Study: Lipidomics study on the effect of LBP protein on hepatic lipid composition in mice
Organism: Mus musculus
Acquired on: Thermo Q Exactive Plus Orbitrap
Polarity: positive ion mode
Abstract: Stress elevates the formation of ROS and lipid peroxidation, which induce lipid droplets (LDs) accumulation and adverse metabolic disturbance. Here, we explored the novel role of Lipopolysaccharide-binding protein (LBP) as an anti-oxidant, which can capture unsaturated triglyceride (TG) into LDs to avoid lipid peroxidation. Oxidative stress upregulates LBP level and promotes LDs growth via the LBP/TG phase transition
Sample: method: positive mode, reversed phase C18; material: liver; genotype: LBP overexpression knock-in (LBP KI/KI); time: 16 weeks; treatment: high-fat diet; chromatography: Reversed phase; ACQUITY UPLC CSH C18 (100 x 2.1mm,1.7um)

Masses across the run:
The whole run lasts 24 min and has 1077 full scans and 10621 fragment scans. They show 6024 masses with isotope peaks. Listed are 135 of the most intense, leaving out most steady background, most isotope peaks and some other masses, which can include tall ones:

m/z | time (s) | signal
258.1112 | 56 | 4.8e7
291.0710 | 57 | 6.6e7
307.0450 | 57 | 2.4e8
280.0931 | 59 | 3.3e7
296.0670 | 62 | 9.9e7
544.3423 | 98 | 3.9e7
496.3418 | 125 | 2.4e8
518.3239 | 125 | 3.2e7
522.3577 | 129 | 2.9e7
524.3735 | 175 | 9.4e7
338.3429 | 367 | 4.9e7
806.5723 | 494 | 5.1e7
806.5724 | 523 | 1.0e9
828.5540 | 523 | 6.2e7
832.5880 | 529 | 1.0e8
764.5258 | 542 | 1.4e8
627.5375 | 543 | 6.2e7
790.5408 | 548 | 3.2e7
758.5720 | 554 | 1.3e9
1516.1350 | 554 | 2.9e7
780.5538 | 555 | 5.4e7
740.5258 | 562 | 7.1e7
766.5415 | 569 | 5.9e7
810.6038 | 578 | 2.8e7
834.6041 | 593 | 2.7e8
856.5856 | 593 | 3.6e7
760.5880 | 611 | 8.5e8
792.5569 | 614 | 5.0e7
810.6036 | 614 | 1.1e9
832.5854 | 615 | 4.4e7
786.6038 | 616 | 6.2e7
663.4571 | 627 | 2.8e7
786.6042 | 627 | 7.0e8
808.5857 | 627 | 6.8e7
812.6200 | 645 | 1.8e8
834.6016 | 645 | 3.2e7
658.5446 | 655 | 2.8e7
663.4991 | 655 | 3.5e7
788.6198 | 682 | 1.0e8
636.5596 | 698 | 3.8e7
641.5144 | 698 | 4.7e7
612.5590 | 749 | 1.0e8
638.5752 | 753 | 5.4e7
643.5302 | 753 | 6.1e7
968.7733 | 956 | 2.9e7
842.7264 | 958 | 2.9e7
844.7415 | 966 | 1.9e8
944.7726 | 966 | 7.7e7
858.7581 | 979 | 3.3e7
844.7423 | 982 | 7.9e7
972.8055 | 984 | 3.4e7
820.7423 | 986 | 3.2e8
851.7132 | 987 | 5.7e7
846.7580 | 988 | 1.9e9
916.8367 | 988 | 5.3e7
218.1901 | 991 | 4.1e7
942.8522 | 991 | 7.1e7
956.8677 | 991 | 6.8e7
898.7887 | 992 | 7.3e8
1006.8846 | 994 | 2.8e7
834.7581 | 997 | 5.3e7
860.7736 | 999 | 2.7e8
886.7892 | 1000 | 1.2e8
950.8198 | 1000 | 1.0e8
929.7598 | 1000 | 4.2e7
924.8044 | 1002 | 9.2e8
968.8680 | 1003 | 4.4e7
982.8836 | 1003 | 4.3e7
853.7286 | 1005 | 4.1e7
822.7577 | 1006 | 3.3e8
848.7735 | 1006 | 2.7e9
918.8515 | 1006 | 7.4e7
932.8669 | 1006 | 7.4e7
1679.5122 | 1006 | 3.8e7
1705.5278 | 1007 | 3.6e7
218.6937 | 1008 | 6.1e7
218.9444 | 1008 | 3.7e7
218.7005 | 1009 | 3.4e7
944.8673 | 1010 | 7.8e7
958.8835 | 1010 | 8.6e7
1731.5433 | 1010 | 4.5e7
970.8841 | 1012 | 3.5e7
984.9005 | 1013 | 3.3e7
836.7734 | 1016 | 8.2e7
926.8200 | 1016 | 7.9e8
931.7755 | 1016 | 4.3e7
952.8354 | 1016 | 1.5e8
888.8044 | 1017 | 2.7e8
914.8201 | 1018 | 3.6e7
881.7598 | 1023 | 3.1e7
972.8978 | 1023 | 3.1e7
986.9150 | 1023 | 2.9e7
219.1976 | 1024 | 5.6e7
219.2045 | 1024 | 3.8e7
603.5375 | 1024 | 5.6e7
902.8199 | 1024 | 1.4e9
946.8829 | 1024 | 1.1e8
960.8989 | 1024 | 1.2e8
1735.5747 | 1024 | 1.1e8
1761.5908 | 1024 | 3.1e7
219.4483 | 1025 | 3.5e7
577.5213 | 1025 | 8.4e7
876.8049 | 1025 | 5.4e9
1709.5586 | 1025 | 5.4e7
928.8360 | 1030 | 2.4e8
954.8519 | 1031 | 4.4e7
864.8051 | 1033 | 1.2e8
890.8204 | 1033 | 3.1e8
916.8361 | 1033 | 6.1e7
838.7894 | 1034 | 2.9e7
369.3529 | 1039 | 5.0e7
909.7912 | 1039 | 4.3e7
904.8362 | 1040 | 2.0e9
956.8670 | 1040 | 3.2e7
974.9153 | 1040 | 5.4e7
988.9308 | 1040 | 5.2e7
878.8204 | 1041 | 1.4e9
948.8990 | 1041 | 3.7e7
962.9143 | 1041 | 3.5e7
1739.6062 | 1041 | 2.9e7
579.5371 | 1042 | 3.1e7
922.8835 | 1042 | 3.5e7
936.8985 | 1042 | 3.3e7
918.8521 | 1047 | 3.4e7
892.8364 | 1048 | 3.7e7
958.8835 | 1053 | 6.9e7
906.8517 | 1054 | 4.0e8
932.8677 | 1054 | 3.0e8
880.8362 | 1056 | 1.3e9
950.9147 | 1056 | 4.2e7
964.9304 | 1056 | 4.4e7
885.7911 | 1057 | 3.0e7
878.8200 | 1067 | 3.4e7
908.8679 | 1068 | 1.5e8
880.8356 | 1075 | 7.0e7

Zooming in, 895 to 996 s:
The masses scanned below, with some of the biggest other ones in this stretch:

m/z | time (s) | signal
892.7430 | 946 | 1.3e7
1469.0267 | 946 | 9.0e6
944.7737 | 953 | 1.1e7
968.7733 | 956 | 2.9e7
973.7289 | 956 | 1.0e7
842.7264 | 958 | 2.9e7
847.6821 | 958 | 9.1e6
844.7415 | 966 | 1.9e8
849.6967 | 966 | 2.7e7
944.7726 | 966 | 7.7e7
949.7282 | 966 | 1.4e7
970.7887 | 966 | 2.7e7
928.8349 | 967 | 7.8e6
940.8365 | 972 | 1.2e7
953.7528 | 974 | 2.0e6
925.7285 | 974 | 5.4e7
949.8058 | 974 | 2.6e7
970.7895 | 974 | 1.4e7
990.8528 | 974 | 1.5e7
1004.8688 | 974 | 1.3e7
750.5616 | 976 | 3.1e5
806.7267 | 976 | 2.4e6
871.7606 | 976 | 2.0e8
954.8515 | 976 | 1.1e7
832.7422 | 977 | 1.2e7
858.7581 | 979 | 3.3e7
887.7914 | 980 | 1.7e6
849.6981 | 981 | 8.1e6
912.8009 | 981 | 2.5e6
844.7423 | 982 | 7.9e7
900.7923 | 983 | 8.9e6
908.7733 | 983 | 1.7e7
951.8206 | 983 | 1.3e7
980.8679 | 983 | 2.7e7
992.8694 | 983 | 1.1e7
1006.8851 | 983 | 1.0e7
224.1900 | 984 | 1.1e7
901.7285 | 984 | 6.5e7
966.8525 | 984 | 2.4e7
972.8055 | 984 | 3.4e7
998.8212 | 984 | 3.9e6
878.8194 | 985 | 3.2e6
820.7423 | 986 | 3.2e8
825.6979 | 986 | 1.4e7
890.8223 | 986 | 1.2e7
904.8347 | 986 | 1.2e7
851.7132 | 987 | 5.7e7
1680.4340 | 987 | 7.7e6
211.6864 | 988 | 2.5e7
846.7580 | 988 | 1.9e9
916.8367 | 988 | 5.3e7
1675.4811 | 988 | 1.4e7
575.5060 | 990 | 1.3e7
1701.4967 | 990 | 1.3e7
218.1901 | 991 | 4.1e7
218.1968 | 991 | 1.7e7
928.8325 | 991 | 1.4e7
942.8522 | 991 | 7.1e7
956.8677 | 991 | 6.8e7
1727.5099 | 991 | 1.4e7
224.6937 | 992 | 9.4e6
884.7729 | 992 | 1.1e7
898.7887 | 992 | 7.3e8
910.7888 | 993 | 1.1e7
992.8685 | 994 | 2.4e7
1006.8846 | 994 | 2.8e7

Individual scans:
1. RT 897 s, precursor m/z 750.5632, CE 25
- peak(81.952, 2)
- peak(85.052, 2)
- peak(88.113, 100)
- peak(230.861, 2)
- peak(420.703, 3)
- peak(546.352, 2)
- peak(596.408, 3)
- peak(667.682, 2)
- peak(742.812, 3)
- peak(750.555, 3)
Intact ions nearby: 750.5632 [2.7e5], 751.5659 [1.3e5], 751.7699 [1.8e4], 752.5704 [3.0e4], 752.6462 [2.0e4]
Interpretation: Ranked ion formulas (unconfirmed): C54H72NO+, score 0.10. By mass alone: 88.113 C5H14N+.

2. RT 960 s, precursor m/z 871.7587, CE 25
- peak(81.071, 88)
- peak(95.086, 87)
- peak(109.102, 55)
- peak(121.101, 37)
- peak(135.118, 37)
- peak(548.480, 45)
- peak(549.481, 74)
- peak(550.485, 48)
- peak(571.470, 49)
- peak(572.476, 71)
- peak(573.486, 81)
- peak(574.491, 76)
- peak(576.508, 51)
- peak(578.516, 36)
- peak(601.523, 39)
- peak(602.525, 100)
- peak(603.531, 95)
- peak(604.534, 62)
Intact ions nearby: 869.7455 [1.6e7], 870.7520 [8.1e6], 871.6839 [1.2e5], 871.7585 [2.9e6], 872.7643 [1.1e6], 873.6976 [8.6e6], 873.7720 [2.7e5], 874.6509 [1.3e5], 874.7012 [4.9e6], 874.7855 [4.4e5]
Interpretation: Ion formula C55H100NO6+; adduct and structure open. The selected precursor is its M+1 isotope peak. Confidence 0.97.

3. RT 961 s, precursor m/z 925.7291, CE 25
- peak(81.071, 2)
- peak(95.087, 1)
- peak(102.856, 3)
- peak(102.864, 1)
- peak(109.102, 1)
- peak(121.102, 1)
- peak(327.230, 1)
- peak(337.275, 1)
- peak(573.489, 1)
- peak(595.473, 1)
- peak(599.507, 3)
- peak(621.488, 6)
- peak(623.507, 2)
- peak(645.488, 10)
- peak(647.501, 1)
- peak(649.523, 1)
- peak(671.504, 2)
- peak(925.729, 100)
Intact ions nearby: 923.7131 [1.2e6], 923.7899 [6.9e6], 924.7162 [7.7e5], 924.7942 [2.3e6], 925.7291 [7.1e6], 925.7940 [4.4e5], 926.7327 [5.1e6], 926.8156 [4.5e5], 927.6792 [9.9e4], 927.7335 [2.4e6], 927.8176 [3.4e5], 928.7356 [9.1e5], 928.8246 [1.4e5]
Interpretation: Fragment formulas: 671.504 C43H68NaO4+, 645.488 C41H66NaO4+, 621.488 C39H66NaO4+, 337.275 C19H38NaO3+, 95.087 C7H11+, 81.071 C6H9+. Tentative composition C59H98NaO6+.

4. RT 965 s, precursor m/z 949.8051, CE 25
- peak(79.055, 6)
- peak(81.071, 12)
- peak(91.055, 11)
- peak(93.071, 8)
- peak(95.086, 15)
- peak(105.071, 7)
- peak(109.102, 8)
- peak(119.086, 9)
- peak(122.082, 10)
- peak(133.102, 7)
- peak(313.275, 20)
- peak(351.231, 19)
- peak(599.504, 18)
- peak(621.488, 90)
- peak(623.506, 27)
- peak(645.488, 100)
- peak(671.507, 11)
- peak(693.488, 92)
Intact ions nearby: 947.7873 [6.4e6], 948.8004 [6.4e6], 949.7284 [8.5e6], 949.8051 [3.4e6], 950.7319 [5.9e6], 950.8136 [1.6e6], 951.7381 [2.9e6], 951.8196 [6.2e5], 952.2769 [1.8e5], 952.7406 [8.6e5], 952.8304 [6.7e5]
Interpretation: By mass alone: 122.082 C4H12NO3+, 119.086 C9H11+, 95.086 C7H11+, 91.055 C7H7+, 81.071 C6H9+. The spectrum may be mixed.

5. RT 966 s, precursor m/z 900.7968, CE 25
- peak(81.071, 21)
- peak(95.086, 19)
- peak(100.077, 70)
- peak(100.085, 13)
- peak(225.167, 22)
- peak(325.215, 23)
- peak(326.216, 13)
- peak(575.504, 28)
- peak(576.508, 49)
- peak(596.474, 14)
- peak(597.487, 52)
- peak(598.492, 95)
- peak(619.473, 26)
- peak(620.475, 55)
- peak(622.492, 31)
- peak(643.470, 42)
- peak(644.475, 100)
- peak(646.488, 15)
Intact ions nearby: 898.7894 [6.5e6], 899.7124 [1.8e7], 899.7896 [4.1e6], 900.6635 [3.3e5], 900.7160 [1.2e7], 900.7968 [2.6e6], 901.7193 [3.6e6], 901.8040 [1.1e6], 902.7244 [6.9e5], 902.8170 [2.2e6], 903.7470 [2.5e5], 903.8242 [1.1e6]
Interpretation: Tentative composition C57H104NO6+. The selected precursor is its M+2 isotope peak. The spectrum may be mixed.

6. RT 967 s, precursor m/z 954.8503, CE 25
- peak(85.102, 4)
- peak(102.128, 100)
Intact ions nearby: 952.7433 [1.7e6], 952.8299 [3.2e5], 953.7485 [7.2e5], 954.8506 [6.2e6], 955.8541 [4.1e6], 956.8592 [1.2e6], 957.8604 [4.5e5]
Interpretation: Tentative composition C61H112NO6+. Confidence 0.77.

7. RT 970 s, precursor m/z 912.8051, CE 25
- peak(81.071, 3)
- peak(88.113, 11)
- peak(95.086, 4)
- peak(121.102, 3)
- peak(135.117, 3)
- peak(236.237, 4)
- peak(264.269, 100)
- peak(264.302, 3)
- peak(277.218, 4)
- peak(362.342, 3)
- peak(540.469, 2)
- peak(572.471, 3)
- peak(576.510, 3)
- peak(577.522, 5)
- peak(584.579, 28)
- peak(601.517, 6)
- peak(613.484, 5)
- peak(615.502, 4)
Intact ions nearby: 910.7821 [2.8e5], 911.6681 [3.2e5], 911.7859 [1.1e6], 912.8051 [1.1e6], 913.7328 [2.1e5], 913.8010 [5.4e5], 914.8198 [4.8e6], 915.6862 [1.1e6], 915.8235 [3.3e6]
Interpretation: Fragment formulas: 577.522 C37H69O4+, 277.218 C18H29O2+. Tentative composition C58H106NO6+.

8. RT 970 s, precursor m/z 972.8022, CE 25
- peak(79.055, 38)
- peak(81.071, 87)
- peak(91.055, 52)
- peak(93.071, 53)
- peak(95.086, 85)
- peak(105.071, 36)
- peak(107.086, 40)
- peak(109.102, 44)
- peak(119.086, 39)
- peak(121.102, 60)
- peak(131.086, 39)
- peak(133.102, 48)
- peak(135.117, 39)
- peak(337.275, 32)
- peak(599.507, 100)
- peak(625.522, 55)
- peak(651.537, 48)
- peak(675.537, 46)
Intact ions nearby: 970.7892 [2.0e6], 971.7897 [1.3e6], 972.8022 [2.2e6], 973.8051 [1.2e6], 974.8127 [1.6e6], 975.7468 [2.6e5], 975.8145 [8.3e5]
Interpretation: Fragment formulas: 599.507 C39H67O4+, 95.086 C7H11+, 93.071 C7H9+, 81.071 C6H9+. Ion formula C63H106NO6+; adduct and structure open. Confidence 1.00.

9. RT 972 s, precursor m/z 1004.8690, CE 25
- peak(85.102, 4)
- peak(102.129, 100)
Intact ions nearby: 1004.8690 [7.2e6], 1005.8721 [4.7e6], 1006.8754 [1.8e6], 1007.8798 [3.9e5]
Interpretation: Tentative composition C65H114NO6+. Confidence 0.80. Likely class: Glycerolipids.

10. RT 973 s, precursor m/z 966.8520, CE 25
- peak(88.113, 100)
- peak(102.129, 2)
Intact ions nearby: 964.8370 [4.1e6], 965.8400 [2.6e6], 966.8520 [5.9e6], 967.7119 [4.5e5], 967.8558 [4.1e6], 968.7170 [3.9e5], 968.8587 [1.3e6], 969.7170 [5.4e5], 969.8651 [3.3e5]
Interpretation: Tentative composition C62H112NO6+. Confidence 0.81.

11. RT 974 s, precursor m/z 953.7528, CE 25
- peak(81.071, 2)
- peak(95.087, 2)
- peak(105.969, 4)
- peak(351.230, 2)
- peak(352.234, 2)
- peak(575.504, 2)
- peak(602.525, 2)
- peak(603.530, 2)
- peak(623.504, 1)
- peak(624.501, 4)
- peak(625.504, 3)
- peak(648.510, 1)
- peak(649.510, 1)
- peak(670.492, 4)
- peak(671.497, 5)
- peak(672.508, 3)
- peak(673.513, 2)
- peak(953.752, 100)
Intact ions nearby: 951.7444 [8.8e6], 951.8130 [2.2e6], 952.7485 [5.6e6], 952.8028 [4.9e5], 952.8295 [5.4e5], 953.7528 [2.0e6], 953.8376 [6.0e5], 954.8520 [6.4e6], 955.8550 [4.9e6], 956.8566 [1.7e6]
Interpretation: Tentative composition C61H100NaO6+. The selected precursor is its M+2 isotope peak.

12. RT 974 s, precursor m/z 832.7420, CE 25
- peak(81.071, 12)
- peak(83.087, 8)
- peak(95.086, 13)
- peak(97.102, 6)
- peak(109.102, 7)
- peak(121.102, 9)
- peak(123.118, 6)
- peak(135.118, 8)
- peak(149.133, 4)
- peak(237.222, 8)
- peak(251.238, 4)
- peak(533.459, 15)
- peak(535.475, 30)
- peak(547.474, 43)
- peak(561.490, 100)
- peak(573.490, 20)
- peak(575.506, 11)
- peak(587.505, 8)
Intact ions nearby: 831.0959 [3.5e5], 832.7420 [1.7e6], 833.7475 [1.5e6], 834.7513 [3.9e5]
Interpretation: Level 3: TG 49:3 | C52H94O6 | [M+NH4]+.

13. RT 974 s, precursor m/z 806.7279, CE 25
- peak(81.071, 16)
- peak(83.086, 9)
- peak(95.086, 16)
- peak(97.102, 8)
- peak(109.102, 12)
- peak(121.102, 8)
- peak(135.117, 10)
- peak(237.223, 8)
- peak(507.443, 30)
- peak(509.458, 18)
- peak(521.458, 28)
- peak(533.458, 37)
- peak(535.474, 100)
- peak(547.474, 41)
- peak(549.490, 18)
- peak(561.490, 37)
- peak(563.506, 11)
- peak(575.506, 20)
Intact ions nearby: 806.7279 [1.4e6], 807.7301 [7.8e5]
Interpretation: [M+NH4]+ of TG 47:2, C50H92O6 (rule-based lipid annotation).

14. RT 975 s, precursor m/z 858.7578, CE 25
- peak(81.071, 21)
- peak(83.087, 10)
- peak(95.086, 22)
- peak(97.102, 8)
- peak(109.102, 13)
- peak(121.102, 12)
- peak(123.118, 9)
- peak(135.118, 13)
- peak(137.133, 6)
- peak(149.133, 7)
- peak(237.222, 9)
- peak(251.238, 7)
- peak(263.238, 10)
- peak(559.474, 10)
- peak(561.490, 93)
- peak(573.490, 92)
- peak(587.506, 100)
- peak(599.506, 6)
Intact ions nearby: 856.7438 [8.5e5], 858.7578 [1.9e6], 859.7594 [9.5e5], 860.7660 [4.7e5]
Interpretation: Lipid: TG 51:4 (C54H96O6, [M+NH4]+).

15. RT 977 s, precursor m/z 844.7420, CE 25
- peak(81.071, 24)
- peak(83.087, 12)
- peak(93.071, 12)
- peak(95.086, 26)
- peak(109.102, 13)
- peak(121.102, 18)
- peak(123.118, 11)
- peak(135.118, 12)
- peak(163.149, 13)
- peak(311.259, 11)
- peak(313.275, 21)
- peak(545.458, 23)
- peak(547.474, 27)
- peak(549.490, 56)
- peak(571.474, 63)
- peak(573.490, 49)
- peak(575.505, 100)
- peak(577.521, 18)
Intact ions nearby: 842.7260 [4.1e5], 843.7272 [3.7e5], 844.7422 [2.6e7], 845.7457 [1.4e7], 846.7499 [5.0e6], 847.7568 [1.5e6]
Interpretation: triacylglycerol; TG 50:4; C53H94O6; [M+NH4]+.

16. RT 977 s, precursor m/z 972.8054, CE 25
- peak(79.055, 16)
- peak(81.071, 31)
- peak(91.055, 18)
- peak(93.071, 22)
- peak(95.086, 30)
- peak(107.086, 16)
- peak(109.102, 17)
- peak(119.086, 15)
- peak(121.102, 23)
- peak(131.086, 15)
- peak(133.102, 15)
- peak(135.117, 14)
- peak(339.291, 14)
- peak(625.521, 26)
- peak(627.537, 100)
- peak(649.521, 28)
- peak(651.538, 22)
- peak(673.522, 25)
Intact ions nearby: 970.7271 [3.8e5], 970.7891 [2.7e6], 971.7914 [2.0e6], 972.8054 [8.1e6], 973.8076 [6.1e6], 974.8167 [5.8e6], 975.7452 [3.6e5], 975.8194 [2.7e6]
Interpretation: Assigned product ions: 673.522 C45H69O4+, 95.086 C7H11+, 93.071 C7H9+, 81.071 C6H9+. Lipid: TG 60:10 (C63H102O6, [M+NH4]+). Only the total of carbons and double bonds is known.

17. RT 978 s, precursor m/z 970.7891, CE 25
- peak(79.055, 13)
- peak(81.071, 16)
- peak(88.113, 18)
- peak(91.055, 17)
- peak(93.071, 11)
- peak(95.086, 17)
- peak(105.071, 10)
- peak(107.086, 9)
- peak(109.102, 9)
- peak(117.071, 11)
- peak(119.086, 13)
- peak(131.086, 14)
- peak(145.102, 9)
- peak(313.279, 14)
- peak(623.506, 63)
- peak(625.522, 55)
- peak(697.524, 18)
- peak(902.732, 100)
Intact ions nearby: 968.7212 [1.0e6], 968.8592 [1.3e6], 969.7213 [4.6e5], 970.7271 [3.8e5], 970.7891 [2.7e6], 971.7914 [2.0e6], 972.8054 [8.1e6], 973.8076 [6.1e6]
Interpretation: Fragments: 902.732 C58H96NO6+, 623.506 C41H67O4+. Ion formula C63H104NO6+; adduct and structure open. Confidence 1.00. Likely class: Glycerolipids.

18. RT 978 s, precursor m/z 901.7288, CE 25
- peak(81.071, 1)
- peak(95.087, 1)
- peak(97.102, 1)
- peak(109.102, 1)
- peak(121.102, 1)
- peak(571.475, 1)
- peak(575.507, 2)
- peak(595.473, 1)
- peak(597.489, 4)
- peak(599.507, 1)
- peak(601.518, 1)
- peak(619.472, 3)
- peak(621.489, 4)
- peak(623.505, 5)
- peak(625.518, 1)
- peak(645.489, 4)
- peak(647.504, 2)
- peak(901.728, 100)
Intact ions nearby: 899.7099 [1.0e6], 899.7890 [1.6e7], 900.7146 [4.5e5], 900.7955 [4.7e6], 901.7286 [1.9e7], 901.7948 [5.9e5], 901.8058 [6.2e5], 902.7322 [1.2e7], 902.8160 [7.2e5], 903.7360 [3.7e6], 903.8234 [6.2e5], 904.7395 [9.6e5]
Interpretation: Assigned ions: 623.505 C39H68NaO4+, 597.489 C37H66NaO4+. C57H98NaO6+; most likely C57H98O6 as [M+Na]+. No structure assigned. Confidence 0.93. Likely class: Glycerolipids.

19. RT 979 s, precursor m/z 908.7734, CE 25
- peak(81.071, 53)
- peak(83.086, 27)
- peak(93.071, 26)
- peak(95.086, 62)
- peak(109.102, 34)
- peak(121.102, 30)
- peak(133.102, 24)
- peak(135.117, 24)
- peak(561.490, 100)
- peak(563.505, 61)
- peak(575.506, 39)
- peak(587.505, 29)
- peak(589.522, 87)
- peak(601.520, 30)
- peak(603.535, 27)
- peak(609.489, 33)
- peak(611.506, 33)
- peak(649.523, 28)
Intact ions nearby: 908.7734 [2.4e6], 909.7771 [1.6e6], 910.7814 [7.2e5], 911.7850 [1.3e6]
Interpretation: Ion formula C58H102NO6+; adduct and structure open. Confidence 0.99.

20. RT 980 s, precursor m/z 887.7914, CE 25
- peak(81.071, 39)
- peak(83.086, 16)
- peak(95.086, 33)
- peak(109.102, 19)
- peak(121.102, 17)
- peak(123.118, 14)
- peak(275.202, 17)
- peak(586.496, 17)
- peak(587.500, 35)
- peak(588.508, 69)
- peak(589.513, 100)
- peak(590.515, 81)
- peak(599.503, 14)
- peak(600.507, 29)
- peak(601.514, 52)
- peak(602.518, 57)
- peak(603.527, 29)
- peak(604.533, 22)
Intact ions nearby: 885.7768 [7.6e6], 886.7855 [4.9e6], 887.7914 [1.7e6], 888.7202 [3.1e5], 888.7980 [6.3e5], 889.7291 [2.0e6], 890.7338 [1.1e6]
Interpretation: Ion formula C56H104NO6+; adduct and structure open. The selected precursor is its M+1 isotope peak. Confidence 0.95.

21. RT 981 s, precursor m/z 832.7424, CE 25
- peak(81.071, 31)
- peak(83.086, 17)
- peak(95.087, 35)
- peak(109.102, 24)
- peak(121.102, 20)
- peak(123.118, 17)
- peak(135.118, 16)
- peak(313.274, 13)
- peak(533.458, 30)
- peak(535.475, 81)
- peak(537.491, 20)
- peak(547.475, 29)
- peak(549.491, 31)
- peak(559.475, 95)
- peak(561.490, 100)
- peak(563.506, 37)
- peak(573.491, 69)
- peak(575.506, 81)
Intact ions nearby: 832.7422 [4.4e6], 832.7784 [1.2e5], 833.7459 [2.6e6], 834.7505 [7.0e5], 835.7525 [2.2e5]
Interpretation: triacylglycerol; TG 49:3; C52H94O6; [M+NH4]+.

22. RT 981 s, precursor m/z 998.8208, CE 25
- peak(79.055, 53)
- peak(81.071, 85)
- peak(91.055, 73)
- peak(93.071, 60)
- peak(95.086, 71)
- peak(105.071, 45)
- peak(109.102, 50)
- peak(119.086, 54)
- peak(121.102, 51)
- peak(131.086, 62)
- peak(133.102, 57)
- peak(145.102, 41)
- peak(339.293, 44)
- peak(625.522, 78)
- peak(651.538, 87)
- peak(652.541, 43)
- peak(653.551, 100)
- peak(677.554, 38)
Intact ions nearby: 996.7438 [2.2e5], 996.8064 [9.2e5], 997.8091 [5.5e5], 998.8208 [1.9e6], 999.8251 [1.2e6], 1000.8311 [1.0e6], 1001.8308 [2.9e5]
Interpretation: Assigned ions: 651.538 C43H71O4+, 625.522 C41H69O4+, 131.086 C10H11+, 95.086 C7H11+, 91.055 C7H7+, 81.071 C6H9+. Level 3: TG 62:11 | C65H104O6 | [M+NH4]+.

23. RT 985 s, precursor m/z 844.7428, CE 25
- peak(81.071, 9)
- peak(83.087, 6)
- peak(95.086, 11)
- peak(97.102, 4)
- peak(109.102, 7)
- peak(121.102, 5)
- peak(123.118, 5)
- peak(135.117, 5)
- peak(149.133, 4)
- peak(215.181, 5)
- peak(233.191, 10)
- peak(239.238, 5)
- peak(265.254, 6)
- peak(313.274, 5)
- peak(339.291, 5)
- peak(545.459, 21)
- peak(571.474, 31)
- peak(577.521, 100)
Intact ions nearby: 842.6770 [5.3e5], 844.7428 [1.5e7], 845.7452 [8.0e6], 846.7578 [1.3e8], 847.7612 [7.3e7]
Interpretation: Fragments: 545.459 C35H61O4+, 95.086 C7H11+. Level 3: TG 50:4 | C53H94O6 | [M+NH4]+.

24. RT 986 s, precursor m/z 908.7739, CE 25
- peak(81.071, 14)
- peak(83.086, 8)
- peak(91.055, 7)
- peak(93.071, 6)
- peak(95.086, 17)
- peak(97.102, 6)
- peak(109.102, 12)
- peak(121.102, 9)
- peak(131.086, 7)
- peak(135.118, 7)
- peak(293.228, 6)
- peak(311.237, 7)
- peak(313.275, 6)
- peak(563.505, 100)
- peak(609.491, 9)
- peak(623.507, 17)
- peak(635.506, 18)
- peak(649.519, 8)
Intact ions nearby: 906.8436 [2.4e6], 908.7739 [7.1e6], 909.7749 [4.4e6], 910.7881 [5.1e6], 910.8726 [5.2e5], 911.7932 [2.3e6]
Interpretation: [M+NH4]+ of TG 55:7, C58H98O6 (rule-based lipid annotation).

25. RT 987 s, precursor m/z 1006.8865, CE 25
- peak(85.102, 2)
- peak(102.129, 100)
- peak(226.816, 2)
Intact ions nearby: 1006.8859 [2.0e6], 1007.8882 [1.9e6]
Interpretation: Tentative composition C65H116NO6+. Confidence 0.79.

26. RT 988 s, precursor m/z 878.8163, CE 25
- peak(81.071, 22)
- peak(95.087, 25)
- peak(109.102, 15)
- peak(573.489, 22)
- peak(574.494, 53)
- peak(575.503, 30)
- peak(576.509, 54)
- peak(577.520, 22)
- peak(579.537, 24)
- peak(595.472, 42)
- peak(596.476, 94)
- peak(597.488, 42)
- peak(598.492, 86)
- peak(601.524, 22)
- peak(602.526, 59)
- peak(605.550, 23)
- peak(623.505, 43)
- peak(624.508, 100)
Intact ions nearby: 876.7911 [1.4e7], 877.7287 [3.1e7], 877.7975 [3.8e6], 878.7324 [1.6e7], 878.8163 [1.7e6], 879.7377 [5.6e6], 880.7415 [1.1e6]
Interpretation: Tentative composition C55H106NO6+. The selected precursor is its M+2 isotope peak. The spectrum may be mixed.

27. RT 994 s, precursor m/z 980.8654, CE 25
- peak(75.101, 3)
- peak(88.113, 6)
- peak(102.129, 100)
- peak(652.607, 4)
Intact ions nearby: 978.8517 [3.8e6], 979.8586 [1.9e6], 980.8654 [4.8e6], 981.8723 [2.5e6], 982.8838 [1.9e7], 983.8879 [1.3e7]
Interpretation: Tentative composition C63H114NO6+. Confidence 0.81.

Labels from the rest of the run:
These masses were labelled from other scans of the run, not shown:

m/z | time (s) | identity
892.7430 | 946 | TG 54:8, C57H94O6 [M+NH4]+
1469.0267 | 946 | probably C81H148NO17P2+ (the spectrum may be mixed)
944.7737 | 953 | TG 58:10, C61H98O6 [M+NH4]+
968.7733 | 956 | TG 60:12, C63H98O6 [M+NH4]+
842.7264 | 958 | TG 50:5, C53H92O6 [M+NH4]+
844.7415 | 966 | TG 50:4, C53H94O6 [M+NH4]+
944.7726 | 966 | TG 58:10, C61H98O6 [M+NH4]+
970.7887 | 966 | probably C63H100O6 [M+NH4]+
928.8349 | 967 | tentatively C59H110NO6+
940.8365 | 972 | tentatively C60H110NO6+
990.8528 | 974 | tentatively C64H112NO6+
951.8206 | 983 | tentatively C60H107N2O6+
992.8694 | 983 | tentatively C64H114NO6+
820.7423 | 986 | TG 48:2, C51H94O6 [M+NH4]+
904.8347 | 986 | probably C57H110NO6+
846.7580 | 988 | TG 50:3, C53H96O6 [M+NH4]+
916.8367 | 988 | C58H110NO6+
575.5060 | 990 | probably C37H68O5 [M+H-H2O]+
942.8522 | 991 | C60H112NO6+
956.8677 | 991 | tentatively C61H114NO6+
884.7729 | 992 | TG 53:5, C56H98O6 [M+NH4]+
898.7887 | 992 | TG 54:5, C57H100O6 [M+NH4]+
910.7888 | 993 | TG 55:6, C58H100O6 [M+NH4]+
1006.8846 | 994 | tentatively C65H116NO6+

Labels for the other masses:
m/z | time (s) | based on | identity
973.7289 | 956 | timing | probably [M+Na]+ of the molecule that gives 968.7733 (TG 60:12)
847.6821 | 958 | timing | probably [M+Na]+ of the molecule that gives 842.7264 (TG 50:5)
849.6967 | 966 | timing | probably [M+Na]+ of the molecule that gives 844.7415 (TG 50:4)
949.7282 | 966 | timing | probably [M+Na]+ of the molecule that gives 944.7726 (TG 58:10)
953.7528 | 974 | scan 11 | perhaps an isotope peak of C61H100NaO6+
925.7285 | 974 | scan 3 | tentatively C59H98NaO6+
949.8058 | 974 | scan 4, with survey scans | probably an isotope peak of 946.7891
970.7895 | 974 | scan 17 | C63H104NO6+
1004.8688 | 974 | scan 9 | tentatively C65H114NO6+
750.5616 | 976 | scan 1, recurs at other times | unknown (perhaps background, or a peak's tail)
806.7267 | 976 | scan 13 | TG 47:2, C50H92O6 [M+NH4]+
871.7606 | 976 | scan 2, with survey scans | probably an isotope peak of 870.7576
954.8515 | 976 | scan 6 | tentatively C61H112NO6+
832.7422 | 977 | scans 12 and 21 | TG 49:3, C52H94O6 [M+NH4]+
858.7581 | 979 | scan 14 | TG 51:4, C54H96O6 [M+NH4]+
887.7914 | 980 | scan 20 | perhaps an isotope peak of C56H104NO6+
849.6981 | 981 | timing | probably [M+Na]+ of the molecule that gives 844.7423 (TG 50:4)
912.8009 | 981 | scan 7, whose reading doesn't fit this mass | unknown
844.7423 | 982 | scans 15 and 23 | TG 50:4, C53H94O6 [M+NH4]+
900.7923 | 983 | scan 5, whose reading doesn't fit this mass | unknown
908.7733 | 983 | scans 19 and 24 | TG 55:7, C58H98O6 [M+NH4]+
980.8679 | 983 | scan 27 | tentatively C63H114NO6+
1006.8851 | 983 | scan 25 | tentatively C65H116NO6+
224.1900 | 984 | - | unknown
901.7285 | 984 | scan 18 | probably C57H98O6 [M+Na]+
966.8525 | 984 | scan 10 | tentatively C62H112NO6+
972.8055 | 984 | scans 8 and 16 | TG 60:10, C63H102O6 [M+NH4]+
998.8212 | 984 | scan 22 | TG 62:11, C65H104O6 [M+NH4]+
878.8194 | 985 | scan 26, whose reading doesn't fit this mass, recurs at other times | unknown (perhaps background, or a peak's tail)
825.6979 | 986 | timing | probably [M+Na]+ of the molecule that gives 820.7423 (TG 48:2)
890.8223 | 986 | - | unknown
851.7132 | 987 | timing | probably [M+Na]+ of the molecule that gives 846.7580 (TG 50:3)
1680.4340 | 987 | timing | probably [2M+Na]+ of the molecule that gives 846.7580 (TG 50:3)
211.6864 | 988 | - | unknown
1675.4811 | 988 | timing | probably [2M+NH4]+ of the molecule that gives 846.7580 (TG 50:3)
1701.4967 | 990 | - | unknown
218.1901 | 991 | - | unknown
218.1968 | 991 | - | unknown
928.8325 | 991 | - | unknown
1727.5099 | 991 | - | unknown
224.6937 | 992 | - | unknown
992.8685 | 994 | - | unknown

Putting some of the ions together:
- At 956 s, 2 masses probably come from one molecule, TG 60:12 (C63H98O6): 968.7733 [M+NH4]+ and 973.7289 [M+Na]+.
- At 958 s, 2 masses probably come from one molecule, TG 50:5 (C53H92O6): 842.7264 [M+NH4]+ and 847.6821 [M+Na]+.
- At 966 s, 2 masses probably come from one molecule, TG 50:4 (C53H94O6): 844.7415 [M+NH4]+ and 849.6967 [M+Na]+.
- At 966 s, 2 masses probably come from one molecule, TG 58:10 (C61H98O6): 944.7726 [M+NH4]+ and 949.7282 [M+Na]+.
- At 982 s, 2 masses probably come from one molecule, TG 50:4 (C53H94O6): 844.7423 [M+NH4]+ and 849.6981 [M+Na]+.
- At 986 s, 2 masses probably come from one molecule, TG 48:2 (C51H94O6): 820.7423 [M+NH4]+ and 825.6979 [M+Na]+.
- At 988 s, 4 masses probably come from one molecule, TG 50:3 (C53H96O6): 846.7580 [M+NH4]+, 851.7132 [M+Na]+, 1680.4340 [2M+Na]+ and 1675.4811 [2M+NH4]+.